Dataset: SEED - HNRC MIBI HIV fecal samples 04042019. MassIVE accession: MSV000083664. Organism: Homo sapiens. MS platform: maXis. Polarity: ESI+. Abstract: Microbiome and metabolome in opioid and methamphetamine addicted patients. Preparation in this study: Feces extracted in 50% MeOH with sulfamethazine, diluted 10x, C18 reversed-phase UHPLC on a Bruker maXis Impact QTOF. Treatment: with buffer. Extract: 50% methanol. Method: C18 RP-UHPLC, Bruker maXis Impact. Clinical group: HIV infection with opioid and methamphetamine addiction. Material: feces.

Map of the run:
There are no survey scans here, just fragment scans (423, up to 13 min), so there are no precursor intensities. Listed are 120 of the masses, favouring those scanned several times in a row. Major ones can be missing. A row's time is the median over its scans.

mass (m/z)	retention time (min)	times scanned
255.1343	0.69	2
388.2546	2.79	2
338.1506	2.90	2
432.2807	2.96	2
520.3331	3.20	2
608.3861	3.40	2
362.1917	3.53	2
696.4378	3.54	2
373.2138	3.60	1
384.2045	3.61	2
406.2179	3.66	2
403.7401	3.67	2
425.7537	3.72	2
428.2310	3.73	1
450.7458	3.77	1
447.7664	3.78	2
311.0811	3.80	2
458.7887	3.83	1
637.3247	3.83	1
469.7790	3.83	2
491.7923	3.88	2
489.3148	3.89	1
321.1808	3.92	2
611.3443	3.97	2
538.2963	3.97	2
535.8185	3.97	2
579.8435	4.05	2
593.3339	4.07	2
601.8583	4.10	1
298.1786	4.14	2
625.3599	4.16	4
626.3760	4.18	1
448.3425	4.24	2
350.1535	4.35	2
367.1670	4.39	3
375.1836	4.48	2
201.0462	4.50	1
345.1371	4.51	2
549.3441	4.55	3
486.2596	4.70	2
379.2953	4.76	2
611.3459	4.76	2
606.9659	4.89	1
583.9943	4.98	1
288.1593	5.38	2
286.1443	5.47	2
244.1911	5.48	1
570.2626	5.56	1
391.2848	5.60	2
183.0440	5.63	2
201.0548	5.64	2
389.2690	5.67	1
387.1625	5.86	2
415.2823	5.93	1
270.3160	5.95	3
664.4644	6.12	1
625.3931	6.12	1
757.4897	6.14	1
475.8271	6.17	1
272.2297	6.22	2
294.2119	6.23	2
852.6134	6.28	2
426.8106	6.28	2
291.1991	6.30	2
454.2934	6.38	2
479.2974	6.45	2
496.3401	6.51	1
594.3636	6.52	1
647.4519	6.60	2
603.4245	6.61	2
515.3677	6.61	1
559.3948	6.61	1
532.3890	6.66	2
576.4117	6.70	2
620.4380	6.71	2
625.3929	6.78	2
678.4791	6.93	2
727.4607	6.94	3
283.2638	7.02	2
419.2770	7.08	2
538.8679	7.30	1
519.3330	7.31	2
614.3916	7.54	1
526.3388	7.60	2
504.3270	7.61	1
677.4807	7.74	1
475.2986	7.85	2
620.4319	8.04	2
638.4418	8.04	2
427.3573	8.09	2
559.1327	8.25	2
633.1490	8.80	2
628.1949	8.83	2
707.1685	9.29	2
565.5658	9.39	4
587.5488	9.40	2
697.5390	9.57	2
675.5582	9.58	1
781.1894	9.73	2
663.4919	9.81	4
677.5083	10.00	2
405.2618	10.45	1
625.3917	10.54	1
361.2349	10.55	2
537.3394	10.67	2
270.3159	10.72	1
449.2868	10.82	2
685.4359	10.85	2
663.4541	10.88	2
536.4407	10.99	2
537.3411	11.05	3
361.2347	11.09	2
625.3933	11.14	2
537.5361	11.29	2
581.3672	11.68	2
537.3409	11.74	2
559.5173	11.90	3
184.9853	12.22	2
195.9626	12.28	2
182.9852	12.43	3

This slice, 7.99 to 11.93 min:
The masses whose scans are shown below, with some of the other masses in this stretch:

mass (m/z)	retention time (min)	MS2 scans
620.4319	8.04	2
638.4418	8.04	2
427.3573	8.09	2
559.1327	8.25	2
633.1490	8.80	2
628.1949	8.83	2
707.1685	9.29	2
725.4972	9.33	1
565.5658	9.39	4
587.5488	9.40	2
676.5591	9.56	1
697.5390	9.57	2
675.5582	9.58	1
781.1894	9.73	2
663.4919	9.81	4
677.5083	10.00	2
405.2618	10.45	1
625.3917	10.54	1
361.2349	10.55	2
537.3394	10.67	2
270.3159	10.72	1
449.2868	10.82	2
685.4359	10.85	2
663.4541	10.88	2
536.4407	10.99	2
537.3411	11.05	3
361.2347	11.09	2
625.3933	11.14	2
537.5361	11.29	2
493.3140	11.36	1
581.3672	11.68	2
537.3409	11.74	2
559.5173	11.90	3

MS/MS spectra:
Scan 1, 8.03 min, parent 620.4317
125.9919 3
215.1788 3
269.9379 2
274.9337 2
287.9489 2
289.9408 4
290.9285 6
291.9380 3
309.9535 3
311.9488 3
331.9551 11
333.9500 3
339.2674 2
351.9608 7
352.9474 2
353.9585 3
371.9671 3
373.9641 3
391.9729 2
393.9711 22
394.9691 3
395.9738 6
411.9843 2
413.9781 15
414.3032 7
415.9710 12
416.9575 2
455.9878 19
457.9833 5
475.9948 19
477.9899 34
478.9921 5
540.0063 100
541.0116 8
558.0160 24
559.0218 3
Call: Best ion formula, uncertain: C39H58NO5+. This ion alone may not settle the call. Much of the strong signal is not assigned to this ion.

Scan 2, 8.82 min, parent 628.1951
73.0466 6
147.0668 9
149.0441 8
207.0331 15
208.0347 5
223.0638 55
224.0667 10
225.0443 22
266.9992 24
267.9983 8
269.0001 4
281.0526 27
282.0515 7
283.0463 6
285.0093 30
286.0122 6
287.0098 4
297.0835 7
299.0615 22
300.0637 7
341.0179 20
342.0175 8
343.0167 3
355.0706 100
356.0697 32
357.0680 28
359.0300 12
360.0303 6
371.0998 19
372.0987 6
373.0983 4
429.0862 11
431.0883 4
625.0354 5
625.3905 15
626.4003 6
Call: By mass alone: 149.0441 C5H9O5+, 147.0668 C7H7N4+. No confident formula. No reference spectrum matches.

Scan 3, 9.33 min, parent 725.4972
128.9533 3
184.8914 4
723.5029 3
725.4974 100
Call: Best ion formula, uncertain: C39H74KO9+. This ion alone may not settle the call.

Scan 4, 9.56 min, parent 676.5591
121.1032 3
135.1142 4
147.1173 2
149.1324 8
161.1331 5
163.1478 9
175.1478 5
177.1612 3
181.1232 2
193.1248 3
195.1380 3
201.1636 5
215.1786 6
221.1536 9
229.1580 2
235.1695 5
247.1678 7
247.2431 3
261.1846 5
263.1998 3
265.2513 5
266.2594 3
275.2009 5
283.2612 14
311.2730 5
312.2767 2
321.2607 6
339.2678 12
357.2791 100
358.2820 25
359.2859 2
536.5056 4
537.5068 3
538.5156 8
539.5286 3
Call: Ion C42H75O6+, likely [M+H]+ of C42H74O6; structure open. (p = 0.83) Likely class: Steroids and steroid derivatives. What was isolated is the M+1 isotope of that ion.

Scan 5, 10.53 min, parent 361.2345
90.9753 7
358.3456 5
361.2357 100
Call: Best ion formula, uncertain: C20H34NaO4+. This scan alone may not settle the call.

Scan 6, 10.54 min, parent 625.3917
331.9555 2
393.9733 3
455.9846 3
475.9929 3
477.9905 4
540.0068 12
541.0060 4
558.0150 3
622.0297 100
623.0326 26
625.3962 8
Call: Best ion formula, uncertain: C32H58NaO10+. This ion alone may not settle the call. Much of the strong signal is not assigned to this ion.

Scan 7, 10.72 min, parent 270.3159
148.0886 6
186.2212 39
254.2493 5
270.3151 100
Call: The ion is C18H40N+. (p = 1.00).
Peak assignments:
186.2212 C12H28N+ loss of C6H12
270.3151 precursor

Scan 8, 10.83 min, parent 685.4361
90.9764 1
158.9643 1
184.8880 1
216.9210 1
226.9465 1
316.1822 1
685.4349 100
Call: The ion is C42H63NaO4P+. This ion alone may not settle the call.

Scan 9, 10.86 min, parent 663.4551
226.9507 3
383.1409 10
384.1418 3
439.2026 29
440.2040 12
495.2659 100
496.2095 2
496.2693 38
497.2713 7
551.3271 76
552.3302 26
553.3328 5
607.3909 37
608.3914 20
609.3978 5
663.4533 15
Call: C42H63O4P, seen as [M+H]+. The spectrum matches Tris(2,4-di-tert-butylphenyl)phosphate, CC(C)(C)c1ccc(OP(=O)(Oc2ccc(C(C)(C)C)cc2C(C)(C)C)Oc2ccc(C(C)(C)C)cc2C(C)(C)C)c(C(C)(C)C)c1 (MSI level 2).
Peak assignments:
383.1409 C22H24O4P+
439.2026 C26H32O4P+
495.2659 C30H40O4P+
551.3271 C34H48O4P+
607.3909 C38H56O4P+ loss of C4H8
663.4533 precursor

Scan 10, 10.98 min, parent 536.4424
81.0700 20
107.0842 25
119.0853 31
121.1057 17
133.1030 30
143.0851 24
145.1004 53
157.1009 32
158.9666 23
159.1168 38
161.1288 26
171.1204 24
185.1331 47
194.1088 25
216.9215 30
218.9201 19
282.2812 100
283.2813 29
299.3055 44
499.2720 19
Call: By mass alone: 159.1168 C12H15+, 157.1009 C12H13+, 143.0851 C11H11+, 119.0853 C9H11+, 81.0700 C6H9+. No confident formula. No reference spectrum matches.

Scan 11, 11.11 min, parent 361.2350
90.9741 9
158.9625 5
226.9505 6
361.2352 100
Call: Best ion formula, uncertain: C20H34NaO4+. This scan alone may not settle the call.

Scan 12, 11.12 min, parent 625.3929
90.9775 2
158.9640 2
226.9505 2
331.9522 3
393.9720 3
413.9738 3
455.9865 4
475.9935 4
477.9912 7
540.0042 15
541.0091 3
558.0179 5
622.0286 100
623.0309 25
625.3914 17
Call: Best ion formula, uncertain: C34H57O10+. The call may need more than this one scan. Much of the strong signal is not assigned to this ion.

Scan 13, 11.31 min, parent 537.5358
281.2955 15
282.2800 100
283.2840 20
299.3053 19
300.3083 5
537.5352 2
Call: The ion is C34H69N2O2+.

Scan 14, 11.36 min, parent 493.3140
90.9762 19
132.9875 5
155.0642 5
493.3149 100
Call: The ion is C26H46NaO7+. This ion alone may not settle the call.

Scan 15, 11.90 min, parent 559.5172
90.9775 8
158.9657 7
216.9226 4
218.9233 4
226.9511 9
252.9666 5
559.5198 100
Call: Reads as inorganic or metal-containing ion. (p = 0.80)

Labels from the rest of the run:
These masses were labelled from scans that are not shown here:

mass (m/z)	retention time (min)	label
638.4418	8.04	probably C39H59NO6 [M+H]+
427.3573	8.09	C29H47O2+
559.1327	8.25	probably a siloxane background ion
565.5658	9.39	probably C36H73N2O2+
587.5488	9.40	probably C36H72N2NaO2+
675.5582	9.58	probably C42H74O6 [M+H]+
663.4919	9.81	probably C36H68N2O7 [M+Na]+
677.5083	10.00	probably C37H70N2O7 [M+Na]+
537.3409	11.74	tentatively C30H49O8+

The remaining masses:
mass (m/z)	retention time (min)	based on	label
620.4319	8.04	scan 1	tentatively C39H58NO5+ (the spectrum may be mixed)
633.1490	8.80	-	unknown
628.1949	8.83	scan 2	unknown
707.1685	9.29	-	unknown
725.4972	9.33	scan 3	tentatively C39H74KO9+
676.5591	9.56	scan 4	perhaps an isotope peak of C42H75O6+
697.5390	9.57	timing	probably [M+Na]+ of the molecule that gives 675.5582 (C42H74O6)
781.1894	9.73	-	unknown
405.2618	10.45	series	probably a PEG-type polymer or detergent, one of a series 44.026 Da apart in neutral mass
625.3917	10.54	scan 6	tentatively C32H58NaO10+ (the spectrum may be mixed)
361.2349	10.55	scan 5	tentatively C20H34NaO4+, in a PEG-type series, so probably a contaminant
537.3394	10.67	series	probably a PEG-type polymer or detergent, one of a series 44.026 Da apart in neutral mass
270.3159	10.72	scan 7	C18H40N+
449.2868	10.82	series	probably a PEG-type polymer or detergent, one of a series 44.026 Da apart in neutral mass
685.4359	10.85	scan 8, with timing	probably [M+Na]+ of the molecule that gives 663.4541 (putatively Tris(2,4-di-tert-butylphenyl)phosphate), usually a lab contaminant
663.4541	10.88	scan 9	putatively Tris(2,4-di-tert-butylphenyl)phosphate, C42H63O4P [M+H]+, usually a lab contaminant
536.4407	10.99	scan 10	unknown
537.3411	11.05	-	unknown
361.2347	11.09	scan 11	tentatively C20H34NaO4+
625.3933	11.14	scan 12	tentatively C34H57O10+ (the spectrum may be mixed)
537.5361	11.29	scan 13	probably C34H69N2O2+
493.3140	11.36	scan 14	probably C26H46NaO7+
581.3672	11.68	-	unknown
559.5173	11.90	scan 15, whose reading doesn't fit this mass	unknown

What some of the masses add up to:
- At 9.58 min, 2 masses probably come from one molecule, C42H74O6: 675.5582 [M+H]+ and 697.5390 [M+Na]+.
- At 10.88 min, 2 masses probably come from one molecule, putatively Tris(2,4-di-tert-butylphenyl)phosphate (C42H63O4P), usually a lab contaminant: 663.4541 [M+H]+ and 685.4359 [M+Na]+.